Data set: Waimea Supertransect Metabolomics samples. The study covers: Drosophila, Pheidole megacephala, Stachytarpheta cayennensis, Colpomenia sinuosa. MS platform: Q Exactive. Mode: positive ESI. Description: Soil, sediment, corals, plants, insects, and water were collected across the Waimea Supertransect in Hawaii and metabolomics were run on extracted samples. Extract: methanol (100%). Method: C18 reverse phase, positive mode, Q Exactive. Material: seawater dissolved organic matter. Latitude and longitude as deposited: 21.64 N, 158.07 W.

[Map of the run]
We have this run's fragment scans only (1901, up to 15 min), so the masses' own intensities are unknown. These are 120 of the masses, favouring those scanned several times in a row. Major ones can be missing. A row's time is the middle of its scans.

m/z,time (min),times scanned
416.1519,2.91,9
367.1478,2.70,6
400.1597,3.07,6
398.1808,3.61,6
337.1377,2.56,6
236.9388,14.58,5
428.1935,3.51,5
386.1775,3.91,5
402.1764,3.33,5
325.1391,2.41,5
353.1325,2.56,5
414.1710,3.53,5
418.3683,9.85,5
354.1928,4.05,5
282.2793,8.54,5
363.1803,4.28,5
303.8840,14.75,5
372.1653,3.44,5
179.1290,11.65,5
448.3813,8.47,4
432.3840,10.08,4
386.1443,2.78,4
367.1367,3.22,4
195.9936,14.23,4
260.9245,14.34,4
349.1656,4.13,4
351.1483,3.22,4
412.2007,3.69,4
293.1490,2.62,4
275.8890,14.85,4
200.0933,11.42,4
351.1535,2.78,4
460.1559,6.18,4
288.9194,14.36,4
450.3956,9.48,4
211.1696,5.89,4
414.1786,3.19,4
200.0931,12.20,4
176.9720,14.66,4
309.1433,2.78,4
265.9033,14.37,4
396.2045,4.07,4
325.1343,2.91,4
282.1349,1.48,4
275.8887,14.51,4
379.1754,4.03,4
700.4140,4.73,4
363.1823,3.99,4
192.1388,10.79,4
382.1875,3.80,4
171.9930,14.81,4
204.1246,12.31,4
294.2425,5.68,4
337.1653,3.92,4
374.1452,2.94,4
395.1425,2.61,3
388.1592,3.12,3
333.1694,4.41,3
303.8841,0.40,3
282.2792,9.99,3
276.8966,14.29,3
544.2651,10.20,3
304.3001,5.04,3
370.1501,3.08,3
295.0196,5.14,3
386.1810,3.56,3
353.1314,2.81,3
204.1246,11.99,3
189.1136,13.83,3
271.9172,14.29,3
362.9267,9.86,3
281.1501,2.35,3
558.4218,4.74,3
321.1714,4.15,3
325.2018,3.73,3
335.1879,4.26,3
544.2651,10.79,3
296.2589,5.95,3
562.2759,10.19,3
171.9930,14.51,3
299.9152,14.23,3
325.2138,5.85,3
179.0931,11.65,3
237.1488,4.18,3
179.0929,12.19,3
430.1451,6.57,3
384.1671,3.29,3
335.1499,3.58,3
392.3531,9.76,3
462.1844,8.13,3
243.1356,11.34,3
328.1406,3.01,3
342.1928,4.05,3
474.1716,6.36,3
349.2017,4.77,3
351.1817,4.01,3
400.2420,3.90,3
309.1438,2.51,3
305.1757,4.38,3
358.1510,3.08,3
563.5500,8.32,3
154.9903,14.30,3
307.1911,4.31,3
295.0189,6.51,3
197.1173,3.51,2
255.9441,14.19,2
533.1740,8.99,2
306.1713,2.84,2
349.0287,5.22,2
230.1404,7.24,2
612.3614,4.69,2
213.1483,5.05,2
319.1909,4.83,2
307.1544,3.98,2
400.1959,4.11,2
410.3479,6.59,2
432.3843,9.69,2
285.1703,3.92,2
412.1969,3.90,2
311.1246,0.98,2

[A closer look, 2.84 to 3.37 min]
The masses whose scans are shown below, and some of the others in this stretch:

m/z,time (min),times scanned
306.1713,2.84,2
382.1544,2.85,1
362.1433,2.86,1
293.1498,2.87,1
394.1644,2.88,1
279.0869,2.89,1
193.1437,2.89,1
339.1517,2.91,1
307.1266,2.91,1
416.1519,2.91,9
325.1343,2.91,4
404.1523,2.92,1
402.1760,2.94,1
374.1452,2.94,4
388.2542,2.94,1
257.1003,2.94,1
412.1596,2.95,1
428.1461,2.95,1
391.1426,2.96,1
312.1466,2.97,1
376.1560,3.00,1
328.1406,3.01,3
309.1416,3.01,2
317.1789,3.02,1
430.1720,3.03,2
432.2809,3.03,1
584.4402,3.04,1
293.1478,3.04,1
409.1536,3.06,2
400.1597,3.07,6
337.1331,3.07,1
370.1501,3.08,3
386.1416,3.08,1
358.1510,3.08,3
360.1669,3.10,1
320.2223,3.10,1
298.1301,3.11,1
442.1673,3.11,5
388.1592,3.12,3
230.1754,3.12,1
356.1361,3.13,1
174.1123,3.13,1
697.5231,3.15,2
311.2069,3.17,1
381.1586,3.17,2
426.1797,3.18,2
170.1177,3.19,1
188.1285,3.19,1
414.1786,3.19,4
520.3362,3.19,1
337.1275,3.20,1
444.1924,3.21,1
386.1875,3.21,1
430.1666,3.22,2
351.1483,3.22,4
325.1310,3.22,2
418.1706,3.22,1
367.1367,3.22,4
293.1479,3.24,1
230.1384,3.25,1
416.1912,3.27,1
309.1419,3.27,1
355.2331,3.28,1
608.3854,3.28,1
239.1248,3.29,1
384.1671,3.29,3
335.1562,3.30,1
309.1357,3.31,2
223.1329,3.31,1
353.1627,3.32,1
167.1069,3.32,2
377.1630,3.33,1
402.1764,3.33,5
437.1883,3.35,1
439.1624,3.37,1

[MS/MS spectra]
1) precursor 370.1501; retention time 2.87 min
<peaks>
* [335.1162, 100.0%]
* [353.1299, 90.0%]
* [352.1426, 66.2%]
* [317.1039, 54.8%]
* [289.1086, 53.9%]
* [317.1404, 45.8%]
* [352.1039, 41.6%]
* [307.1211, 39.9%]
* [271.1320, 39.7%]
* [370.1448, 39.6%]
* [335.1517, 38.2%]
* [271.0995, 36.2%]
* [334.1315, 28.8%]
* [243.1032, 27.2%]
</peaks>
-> Likely formula C17H20O8 ([M+NH4]+, ion C17H24NO8+).

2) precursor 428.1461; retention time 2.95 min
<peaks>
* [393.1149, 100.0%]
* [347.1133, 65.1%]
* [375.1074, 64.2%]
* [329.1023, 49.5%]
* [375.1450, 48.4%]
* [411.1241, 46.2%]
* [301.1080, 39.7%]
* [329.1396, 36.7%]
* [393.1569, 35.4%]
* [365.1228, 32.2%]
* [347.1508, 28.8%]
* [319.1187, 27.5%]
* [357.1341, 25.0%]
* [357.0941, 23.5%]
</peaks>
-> Likely metal adduct ion. (p = 0.61)

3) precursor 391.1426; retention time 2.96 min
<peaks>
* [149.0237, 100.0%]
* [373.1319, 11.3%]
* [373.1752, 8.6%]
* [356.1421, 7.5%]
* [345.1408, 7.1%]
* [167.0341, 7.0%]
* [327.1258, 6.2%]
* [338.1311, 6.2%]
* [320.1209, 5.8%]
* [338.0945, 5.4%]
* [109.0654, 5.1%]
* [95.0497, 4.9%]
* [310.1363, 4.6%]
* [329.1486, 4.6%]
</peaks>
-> Tentative formulas, best first: C19H24N2O5P+ 0.54; C20H24ClN2O4+ 0.23. Top candidate: [M+H]+ of C19H23N2O5P. If C19H24N2O5P+: assigned ions: 373.1319 C19H22N2O4P+, 338.0945 C19H17NO3P+, 109.0654 C7H9O+, 95.0497 C6H7O+.

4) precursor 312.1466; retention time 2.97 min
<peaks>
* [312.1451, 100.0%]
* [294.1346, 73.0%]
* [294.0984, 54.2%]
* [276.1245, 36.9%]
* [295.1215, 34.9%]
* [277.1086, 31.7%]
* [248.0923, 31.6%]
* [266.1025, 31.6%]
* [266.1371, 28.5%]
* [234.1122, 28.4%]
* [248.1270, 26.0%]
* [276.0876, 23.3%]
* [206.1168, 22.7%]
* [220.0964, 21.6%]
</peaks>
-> Mass differences fit NH3 to 295.1215.

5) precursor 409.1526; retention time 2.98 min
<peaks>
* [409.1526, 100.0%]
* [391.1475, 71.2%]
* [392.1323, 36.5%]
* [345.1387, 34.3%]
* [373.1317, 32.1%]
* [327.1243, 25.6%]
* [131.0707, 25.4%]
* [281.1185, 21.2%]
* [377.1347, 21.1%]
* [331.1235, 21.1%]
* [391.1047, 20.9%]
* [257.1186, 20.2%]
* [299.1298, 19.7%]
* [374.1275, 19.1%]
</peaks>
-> Best ion formula, uncertain: C20H26ClN2O5+. (p = 0.60).
Annotated peaks: 409.1526: C20H26ClN2O5+ (precursor); 373.1317: C20H22ClN2O3+ (2 H2O lost); 345.1387: C19H22ClN2O2+ (CH2O2 + H2O lost); 331.1235: C18H20ClN2O2+ (C2H6O3 lost); 327.1243: C16H22ClNO4+•; 299.1298: C18H19O4+; 281.1185: C18H17O3+; 257.1186: C16H17O3+; 131.0707: C6H11O3+

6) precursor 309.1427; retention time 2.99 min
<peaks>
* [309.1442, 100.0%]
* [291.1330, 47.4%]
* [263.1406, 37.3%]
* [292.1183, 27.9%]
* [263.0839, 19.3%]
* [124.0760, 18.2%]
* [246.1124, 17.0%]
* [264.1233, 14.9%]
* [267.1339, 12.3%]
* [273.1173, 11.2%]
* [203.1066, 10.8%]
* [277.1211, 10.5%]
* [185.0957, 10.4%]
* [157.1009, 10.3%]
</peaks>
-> Composition C15H21N2O5+; not identified further. (p = 0.99).
Annotated peaks: 309.1442: C15H21N2O5+ (precursor); 292.1183: C15H18NO5+ (NH3 lost); 267.1339: C13H19N2O4+ (C2H2O lost); 264.1233: C14H18NO4+ (CH3NO lost); 263.1406: C14H19N2O3+ (CH2O2 lost); 246.1124: C14H16NO3+ (CH5NO2 lost); 203.1066: C13H15O2+; 157.1009: C12H13+; 124.0760: C7H10NO+

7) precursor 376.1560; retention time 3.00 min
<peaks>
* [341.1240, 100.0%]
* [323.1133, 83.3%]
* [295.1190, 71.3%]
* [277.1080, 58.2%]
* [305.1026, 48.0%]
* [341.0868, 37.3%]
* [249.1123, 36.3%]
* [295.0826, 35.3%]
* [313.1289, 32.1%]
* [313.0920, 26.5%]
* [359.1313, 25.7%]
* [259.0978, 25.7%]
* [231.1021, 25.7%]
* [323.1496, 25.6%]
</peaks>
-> Mass differences fit NH3 to 359.1313.

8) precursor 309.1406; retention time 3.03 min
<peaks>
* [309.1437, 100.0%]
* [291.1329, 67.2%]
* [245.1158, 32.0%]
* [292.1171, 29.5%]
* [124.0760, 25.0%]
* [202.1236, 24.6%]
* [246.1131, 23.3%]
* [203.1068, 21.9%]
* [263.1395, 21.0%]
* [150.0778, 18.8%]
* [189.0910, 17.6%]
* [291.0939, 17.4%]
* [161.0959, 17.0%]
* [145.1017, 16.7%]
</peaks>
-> Likely calcium adduct ion: CaC10H27N3O3S+. (p = 0.53)

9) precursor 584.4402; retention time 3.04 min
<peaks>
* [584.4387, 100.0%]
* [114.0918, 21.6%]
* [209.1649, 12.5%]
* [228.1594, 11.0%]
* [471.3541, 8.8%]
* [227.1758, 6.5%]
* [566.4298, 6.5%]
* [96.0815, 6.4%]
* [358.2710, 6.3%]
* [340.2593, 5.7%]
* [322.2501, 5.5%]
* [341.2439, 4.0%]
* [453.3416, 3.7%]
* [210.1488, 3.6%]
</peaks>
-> Likely NCCCCCC(=O)NCCCCCC(=O)NCCCCCC(=O)NCCCCCC(=O)NCCCCCC(=O)O (C30H57N5O6, [M+H]+). (p = 0.79). Class: Fatty Acyls.
Possible structures for C30H57N5O6 [M+H]+ (probability): NCCCCCC(=O)NCCCCCC(=O)NCCCCCC(=O)NCCCCCC(=O)NCCCCCC(=O)O, p=0.79; other, p=0.21
Annotated peaks: 584.4387: C30H58N5O6+ (precursor); 566.4298: C30H56N5O5+ (H2O lost); 471.3541: C24H47N4O5+ (piece *NCCCCCC(=O)NCCCCCC(=O)NCCCCCC(=O)NCCCCCC(=O)O); 358.2710: C18H36N3O4+ (piece *NCCCCCC(=O)NCCCCCC(=O)NCCCCCC(=O)O); 341.2439: C18H33N2O4+ (piece *CCCCCC(=O)NCCCCCC(=O)NCCCCCC(=O)O); 340.2593: C18H34N3O3+ (piece *C(=O)CCCCCNC(=O)CCCCCNC(=O)CCCCCN); 322.2501: C18H32N3O2+; 228.1594: C12H22NO3+ (piece *CCCCCC(=O)NCCCCCC(=O)O); 227.1758: C12H23N2O2+ (piece *C(=O)CCCCCNC(=O)CCCCCN); 210.1488: C12H20NO2+; 209.1649: C12H21N2O+; 114.0918: C6H12NO+ (piece *C(=O)CCCCCN); 96.0815: C6H10N+

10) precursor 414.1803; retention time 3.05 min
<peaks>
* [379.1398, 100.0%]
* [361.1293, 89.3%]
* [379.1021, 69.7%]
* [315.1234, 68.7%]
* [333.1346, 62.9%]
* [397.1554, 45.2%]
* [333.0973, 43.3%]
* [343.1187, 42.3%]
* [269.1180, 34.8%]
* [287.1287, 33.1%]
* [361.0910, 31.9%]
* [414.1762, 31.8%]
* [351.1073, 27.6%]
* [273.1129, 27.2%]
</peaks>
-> Likely metal adduct ion. (p = 0.75)

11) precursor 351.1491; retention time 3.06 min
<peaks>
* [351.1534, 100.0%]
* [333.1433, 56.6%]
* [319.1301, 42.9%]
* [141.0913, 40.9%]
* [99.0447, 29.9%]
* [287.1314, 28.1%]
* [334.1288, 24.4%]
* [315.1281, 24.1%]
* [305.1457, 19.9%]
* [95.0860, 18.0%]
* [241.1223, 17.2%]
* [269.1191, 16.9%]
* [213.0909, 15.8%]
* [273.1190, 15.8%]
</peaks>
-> Mass differences fit 2 H2O to 315.1281, CH2O2 to 305.1457. Low-mass fragments fit 99.0447 C5H7O2+, 95.0860 C7H11+.

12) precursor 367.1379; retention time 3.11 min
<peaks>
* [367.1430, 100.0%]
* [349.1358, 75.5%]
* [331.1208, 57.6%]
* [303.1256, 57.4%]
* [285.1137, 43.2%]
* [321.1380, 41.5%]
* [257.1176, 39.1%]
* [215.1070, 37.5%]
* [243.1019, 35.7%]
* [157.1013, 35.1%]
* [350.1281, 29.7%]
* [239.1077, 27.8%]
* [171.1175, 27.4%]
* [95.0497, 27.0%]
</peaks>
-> Low-mass fragments fit 171.1175 C13H15+, 157.1013 C12H13+, 95.0497 C6H7O+.

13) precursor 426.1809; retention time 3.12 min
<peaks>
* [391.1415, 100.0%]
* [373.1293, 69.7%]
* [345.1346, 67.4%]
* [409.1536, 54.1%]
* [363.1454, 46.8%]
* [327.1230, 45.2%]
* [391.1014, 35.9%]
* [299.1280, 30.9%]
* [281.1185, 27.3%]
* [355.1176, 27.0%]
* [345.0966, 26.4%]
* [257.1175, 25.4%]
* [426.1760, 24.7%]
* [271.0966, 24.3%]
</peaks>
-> Unknown.

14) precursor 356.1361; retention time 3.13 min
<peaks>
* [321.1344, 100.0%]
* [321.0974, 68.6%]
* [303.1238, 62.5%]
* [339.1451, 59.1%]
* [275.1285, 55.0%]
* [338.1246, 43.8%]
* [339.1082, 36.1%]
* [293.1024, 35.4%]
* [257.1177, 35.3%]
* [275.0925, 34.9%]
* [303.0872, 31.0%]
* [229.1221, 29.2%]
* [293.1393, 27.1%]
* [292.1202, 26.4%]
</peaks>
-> Composition C16H22NO8+; not identified further. (p = 0.94).
Annotated peaks: 339.1082: C16H19O8+ (NH3 lost); 338.1246: C16H20NO7+ (H2O lost); 321.0974: C16H17O7+ (H2O + NH3 lost); 303.0872: C16H15O6+ (2 H2O + NH3 lost); 293.1024: C15H17O6+ (CH5NO2 lost); 292.1202: C15H18NO5+ (CH2O2 + H2O lost); 275.0925: C15H15O5+

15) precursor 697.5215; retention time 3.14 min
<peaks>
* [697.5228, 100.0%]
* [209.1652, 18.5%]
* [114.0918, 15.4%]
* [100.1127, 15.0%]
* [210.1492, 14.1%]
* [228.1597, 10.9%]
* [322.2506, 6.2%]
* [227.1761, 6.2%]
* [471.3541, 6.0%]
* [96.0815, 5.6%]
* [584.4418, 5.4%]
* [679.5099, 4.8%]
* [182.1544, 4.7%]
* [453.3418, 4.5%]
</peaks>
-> [M+H]+ of C36H68N6O7; a weak lead is NCCCCCC(=O)NCCCCCC(=O)NCCCCCC(=O)NCCCCCC(=O)NCCCCCC(=O)NCCCCCC(=O)O or something close to it. (p = 0.50).
Possible structures for C36H68N6O7 [M+H]+ (probability): NCCCCCC(=O)NCCCCCC(=O)NCCCCCC(=O)NCCCCCC(=O)NCCCCCC(=O)NCCCCCC(=O)O, p=0.27; NCCCCCCNC(=O)CCCCC(=O)NCCCCCCNC(=O)CCCCC(=O)NCCCCCCNC(=O)CCCCC(=O)O, p=0.05; other, p=0.68
Annotated peaks: 697.5228: C36H69N6O7+ (precursor); 584.4418: C30H58N5O6+; 453.3418: C19H45N6O6+; 322.2506: C18H32N3O2+; 228.1597: C12H22NO3+; 227.1761: C12H23N2O2+; 210.1492: C12H20NO2+; 209.1652: C12H21N2O+; 182.1544: C11H20NO+; 114.0918: C6H12NO+; 100.1127: C6H14N+; 96.0815: C6H10N+

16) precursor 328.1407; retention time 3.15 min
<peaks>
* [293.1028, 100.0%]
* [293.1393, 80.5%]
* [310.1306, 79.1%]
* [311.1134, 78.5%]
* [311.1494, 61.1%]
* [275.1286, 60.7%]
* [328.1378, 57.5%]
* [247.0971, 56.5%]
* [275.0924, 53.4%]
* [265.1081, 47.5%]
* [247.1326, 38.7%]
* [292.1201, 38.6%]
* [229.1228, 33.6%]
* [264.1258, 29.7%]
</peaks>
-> Mass differences fit H2O to 310.1306, 2 H2O to 292.1201, CH2O2 + H2O to 264.1258.

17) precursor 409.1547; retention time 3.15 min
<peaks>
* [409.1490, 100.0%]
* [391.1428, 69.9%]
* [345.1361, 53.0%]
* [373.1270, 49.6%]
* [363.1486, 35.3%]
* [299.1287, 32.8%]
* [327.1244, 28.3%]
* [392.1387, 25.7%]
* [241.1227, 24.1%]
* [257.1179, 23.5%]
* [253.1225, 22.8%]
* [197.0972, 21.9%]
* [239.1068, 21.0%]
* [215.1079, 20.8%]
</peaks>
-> No annotation.

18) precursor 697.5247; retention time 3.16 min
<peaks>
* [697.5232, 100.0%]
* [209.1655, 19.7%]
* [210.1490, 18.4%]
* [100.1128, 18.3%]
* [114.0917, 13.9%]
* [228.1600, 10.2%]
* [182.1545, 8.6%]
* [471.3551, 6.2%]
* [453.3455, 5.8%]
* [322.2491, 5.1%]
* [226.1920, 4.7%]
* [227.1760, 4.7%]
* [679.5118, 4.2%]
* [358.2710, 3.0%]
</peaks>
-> Likely formula C36H68N6O7 ([M+H]+, ion C36H69N6O7+). (p = 0.75).
Possible structures for C36H68N6O7 [M+H]+ (probability): NCCCCCC(=O)NCCCCCC(=O)NCCCCCC(=O)NCCCCCC(=O)NCCCCCC(=O)NCCCCCC(=O)O, p=0.27; NCCCCCCNC(=O)CCCCC(=O)NCCCCCCNC(=O)CCCCC(=O)NCCCCCCNC(=O)CCCCC(=O)O, p=0.05; other, p=0.68
Annotated peaks: 697.5232: C36H69N6O7+ (precursor); 679.5118: C36H67N6O6+ (H2O lost); 471.3551: C24H47N4O5+; 453.3455: C24H45N4O4+; 358.2710: C18H36N3O4+; 228.1600: C12H22NO3+; 227.1760: C12H23N2O2+; 226.1920: C12H24N3O+; 210.1490: C12H20NO2+; 209.1655: C12H21N2O+; 182.1545: C11H20NO+; 114.0917: C6H12NO+; 100.1128: C6H14N+

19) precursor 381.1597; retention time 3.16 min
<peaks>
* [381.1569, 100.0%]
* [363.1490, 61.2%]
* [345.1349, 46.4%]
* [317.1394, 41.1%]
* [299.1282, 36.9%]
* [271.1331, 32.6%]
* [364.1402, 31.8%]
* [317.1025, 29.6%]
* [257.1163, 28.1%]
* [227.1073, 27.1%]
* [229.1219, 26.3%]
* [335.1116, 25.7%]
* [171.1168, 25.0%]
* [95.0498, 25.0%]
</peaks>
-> Likely calcium adduct ion: CaC13H31N3O5S+. (p = 0.74)

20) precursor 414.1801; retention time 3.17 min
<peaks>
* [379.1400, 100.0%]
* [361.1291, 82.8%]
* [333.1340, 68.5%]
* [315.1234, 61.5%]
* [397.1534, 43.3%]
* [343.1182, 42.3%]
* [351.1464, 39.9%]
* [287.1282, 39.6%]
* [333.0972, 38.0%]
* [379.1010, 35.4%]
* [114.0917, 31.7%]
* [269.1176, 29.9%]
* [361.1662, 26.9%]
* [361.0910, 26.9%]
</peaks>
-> Likely metal adduct ion. (p = 0.75)

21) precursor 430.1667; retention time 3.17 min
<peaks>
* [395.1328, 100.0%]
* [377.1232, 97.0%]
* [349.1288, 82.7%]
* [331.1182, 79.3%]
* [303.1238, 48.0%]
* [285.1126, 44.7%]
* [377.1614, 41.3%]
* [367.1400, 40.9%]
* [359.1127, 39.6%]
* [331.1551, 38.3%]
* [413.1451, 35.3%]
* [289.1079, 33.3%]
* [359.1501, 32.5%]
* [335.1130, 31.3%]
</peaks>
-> Not annotated.

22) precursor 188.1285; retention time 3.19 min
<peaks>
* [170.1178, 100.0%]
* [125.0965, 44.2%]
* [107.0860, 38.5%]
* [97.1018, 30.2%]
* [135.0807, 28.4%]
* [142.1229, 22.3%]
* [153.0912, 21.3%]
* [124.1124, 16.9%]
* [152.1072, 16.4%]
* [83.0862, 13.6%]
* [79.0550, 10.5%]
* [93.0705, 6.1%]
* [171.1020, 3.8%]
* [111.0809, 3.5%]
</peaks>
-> Tentatively 9-amino-9-oxononanoic acid, NC(=O)CCCCCCCC(=O)O (C9H17NO3, [M+H]+). (p = 0.53). Class: Fatty Acyls.
Possible structures for C9H17NO3 [M+H]+ (probability): 9-amino-9-oxononanoic acid, NC(=O)CCCCCCCC(=O)O, p=0.53; 8-amino-7-oxononanoic acid, CC(N)C(=O)CCCCCC(=O)O, p=0.07; 8-amino-2-methyl-8-oxooctanoic acid, CC(CCCCCC(N)=O)C(=O)O, p=0.05; other, p=0.35
Annotated peaks: 170.1178: C9H16NO2+ (H2O lost); 153.0912: C9H13O2+ (H2O + NH3 lost); 152.1072: C9H14NO+ (2 H2O lost); 142.1229: C8H16NO+ (CH2O2 lost); 135.0807: C9H11O+ (2 H2O + NH3 lost); 125.0965: C8H13O+ (CH5NO2 lost); 124.1124: C8H14N+ (CH2O2 + H2O lost); 107.0860: C8H11+; 97.1018: C7H13+ (C2H5NO3 lost); 93.0705: C7H9+; 83.0862: C6H11+; 79.0550: C6H7+

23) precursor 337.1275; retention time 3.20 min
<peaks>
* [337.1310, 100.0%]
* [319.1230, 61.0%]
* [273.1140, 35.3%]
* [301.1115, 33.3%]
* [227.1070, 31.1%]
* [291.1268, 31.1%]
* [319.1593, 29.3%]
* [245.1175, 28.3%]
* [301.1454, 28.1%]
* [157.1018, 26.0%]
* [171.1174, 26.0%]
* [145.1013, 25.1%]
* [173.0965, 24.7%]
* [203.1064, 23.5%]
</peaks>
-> Likely formula C17H20O7 ([M+H]+, ion C17H21O7+). This scan alone may not settle the call. (p = 0.79).
Annotated peaks: 337.1310: C17H21O7+ (precursor); 273.1140: C16H17O4+ (CH2O2 + H2O lost); 245.1175: C15H17O3+ (C2H4O4 lost); 227.1070: C15H15O2+; 173.0965: C12H13O+; 171.1174: C13H15+; 157.1018: C12H13+; 145.1013: C11H13+

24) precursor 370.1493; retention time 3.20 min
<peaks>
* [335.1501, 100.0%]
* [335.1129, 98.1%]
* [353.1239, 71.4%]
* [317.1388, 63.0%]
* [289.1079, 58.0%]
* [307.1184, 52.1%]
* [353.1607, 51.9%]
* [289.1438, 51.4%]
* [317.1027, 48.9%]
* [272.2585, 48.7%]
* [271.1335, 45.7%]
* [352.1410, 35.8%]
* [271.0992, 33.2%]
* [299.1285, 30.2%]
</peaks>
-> Composition C17H24NO8+; not identified further. (p = 0.99).
Annotated peaks: 353.1239: C17H21O8+ (NH3 lost); 352.1410: C17H22NO7+ (H2O lost); 335.1129: C17H19O7+ (H2O + NH3 lost); 317.1027: C17H17O6+ (2 H2O + NH3 lost); 307.1184: C16H19O6+ (CH5NO2 lost); 289.1079: C16H17O5+

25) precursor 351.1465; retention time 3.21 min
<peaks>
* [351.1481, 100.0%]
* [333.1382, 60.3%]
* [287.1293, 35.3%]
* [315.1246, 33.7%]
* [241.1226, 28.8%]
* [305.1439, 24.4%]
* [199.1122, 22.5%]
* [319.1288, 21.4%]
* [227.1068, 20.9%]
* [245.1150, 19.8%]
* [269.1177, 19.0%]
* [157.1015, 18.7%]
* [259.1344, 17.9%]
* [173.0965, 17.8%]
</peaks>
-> Mass differences fit H2O to 333.1382. Low-mass fragments fit 157.1015 C12H13+.

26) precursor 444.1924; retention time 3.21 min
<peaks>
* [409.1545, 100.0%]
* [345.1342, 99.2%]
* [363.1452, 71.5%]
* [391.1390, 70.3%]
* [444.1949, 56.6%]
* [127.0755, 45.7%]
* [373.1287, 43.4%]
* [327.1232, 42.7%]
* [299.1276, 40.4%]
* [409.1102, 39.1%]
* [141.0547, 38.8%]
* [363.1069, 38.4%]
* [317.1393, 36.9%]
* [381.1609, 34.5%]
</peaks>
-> Unknown.

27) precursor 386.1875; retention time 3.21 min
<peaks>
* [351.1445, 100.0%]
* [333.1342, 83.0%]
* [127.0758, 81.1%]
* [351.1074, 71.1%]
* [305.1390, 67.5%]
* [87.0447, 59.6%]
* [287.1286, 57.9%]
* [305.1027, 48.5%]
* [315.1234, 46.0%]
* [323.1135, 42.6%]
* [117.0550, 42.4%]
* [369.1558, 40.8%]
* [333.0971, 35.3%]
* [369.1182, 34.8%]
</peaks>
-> Likely calcium adduct ion: CaC17H32NO6+. (p = 0.66)

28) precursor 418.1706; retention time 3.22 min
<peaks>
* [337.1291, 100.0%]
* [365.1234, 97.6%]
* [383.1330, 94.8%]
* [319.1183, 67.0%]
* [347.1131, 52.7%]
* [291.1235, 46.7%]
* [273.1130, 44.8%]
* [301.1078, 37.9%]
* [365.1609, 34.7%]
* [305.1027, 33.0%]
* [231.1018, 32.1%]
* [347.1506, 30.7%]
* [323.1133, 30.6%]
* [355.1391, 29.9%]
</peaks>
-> Likely formula C18H24O10 ([M+NH4]+, ion C18H28NO10+). (p = 0.91).
Annotated peaks: 365.1234: C18H21O8+ (2 H2O + NH3 lost); 355.1391: C17H23O8+ (CH5NO2 lost); 347.1131: C18H19O7+; 337.1291: C17H21O7+; 323.1133: C16H19O7+; 319.1183: C17H19O6+; 305.1027: C16H17O6+; 301.1078: C17H17O5+; 291.1235: C16H19O5+; 273.1130: C16H17O4+

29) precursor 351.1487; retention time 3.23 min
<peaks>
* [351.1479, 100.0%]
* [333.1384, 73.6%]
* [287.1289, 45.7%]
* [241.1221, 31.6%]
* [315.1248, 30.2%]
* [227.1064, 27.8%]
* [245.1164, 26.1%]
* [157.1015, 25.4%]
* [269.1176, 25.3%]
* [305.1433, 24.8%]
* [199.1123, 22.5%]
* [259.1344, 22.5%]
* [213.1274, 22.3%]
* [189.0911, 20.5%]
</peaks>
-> Mass differences fit H2O to 333.1384, CH2O2 to 305.1433. Tentative formulas, best first: C16H23N4O3S+ 0.64. Top candidate: [M+H]+ of C16H22N4O3S. If C16H23N4O3S+: assigned product ions: 333.1384 C16H21N4O2S+, 305.1433 C15H21N4OS+, 199.1123 C14H15O+, 189.0911 C12H13O2+, 157.1015 C12H13+.

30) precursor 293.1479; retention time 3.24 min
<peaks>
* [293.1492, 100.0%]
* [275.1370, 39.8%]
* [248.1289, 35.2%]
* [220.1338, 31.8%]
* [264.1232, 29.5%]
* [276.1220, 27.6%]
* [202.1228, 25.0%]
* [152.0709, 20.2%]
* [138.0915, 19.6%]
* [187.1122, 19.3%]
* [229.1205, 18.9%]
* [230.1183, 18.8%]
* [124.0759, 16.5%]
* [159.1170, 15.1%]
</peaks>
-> Best ion formula, uncertain: C15H21N2O4+. (p = 0.84).
Annotated peaks: 293.1492: C15H21N2O4+ (precursor); 264.1232: C14H18NO4+ (CH3N lost); 248.1289: C14H18NO3+ (CH3NO lost); 230.1183: C14H16NO2+ (CH5NO2 lost); 220.1338: C13H18NO2+ (C2H3NO2 lost); 202.1228: C13H16NO+ (C2H5NO3 lost); 187.1122: C13H15O+; 159.1170: C12H15+; 152.0709: C8H10NO2+; 138.0915: C8H12NO+; 124.0759: C7H10NO+

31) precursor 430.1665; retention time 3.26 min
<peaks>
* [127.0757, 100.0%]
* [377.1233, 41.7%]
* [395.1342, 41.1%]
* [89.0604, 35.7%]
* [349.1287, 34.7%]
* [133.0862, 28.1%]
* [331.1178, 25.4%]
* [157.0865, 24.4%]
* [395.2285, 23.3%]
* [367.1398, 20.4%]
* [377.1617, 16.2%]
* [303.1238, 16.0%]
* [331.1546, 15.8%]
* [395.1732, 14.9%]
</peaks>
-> Low-mass fragments fit 157.0865 C8H13O3+, 127.0757 C7H11O2+, 89.0604 C4H9O2+.

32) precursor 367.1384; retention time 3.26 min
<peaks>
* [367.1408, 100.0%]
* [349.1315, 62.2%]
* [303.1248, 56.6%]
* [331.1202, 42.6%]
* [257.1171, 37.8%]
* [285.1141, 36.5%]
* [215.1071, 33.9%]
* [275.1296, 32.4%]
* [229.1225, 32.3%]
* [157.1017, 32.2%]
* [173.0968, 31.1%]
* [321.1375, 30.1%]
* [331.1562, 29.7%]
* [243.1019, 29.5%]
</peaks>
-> Likely formula C18H22O8 ([M+H]+, ion C18H23O8+). (p = 0.86).
Annotated peaks: 367.1408: C18H23O8+ (precursor); 331.1202: C18H19O6+ (2 H2O lost); 303.1248: C17H19O5+ (CH2O2 + H2O lost); 285.1141: C17H17O4+; 275.1296: C16H19O4+ (C2H4O4 lost); 243.1019: C15H15O3+; 229.1225: C15H17O2+; 215.1071: C14H15O2+; 173.0968: C12H13O+; 157.1017: C12H13+

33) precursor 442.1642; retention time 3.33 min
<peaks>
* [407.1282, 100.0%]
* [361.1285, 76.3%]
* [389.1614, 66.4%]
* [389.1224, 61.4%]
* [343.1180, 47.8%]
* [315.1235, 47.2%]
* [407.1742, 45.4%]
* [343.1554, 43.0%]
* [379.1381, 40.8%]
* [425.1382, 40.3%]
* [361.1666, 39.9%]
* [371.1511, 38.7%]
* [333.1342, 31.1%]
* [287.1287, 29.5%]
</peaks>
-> Mass differences fit NH3 to 425.1382, H2O + NH3 to 407.1282.

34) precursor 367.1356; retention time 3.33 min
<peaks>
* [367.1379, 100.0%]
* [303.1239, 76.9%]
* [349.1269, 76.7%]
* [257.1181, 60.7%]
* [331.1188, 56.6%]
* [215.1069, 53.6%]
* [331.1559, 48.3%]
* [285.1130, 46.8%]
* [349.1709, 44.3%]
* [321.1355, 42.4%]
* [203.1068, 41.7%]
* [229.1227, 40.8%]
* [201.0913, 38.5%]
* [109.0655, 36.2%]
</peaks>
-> Likely calcium adduct ion: CaC16H27N2O3S+. (p = 0.53)

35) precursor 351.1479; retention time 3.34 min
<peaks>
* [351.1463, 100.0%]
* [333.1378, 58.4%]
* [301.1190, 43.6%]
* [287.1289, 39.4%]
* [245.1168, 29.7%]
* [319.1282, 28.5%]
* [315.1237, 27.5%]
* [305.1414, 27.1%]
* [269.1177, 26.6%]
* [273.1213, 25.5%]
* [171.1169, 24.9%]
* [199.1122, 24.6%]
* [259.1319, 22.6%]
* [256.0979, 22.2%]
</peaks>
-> Mass differences fit H2O to 333.1378. Low-mass fragments fit 171.1169 C13H15+. Tentative formulas, best first: C17H24N2O4P+ 0.43.

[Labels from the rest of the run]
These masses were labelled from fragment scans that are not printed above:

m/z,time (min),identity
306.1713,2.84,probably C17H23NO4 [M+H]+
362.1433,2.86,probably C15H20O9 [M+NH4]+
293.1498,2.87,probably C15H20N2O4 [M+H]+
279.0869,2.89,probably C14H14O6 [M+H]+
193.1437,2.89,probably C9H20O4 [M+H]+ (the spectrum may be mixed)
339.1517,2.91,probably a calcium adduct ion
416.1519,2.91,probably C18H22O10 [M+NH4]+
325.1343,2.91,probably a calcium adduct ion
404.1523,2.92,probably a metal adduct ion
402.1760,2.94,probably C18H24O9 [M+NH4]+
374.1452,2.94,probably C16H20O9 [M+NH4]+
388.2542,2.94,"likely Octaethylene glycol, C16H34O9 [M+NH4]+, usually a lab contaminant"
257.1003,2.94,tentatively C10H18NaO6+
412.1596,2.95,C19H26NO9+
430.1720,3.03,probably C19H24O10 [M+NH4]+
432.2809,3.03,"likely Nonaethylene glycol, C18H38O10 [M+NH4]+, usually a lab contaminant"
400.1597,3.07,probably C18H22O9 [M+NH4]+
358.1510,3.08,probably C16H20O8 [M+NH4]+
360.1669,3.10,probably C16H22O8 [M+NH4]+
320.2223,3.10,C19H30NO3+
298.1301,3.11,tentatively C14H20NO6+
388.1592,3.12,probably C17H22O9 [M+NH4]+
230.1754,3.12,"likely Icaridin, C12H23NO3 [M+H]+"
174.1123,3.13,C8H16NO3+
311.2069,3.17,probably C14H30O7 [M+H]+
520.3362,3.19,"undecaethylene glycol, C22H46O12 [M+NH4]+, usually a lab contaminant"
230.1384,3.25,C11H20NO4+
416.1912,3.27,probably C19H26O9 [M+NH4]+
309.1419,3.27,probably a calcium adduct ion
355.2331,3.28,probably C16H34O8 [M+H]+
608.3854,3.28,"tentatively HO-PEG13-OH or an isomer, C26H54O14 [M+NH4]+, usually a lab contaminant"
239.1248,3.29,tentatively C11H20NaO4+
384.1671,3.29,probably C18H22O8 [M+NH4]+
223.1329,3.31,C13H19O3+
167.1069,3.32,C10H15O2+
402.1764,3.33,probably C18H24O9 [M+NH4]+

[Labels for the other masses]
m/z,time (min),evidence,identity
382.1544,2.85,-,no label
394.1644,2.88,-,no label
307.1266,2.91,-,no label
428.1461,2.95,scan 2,probably a metal adduct ion
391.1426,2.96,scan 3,no label
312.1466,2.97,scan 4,no label
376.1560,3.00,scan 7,no label
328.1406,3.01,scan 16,no label
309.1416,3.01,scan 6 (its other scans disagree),C15H21N2O5+
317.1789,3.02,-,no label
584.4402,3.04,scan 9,"likely NCCCCCC(=O)NCCCCCC(=O)NCCCCCC(=O)NCCCCCC(=O)NCCCCCC(=O)O, C30H57N5O6 [M+H]+, usually a lab contaminant"
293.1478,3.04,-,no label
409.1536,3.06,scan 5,tentatively C20H26ClN2O5+
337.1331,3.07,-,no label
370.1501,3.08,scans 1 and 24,probably C17H20O8 [M+NH4]+
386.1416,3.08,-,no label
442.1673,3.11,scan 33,no label
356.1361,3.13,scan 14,C16H22NO8+
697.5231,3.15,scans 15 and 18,"tentatively NCCCCCC(=O)NCCCCCC(=O)NCCCCCC(=O)NCCCCCC(=O)NCCCCCC(=O)NCCCCCC(=O)O or an isomer, C36H68N6O7 [M+H]+, usually a lab contaminant"
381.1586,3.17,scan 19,probably a calcium adduct ion
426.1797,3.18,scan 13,no label
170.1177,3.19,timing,probably [M+H-H2O]+ of the molecule that gives 188.1285 (tentatively 9-amino-9-oxononanoic acid)
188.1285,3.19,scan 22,"tentatively 9-amino-9-oxononanoic acid, C9H17NO3 [M+H]+"
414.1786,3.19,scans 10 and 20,probably a metal adduct ion
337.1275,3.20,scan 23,probably C17H20O7 [M+H]+
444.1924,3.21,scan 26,no label
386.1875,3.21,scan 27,probably a calcium adduct ion
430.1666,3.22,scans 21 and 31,no label
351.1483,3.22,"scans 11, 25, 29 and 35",no label
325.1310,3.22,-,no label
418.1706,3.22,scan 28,probably C18H24O10 [M+NH4]+
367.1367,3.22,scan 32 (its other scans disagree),probably C18H22O8 [M+H]+
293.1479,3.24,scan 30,tentatively C15H21N2O4+
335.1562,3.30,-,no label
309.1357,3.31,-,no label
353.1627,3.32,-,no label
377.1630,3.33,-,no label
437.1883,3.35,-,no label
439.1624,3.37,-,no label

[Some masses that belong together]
- At 3.19 min, 2 masses probably come from one molecule, tentatively 9-amino-9-oxononanoic acid (C9H17NO3): 188.1285 [M+H]+ and 170.1177 [M+H-H2O]+.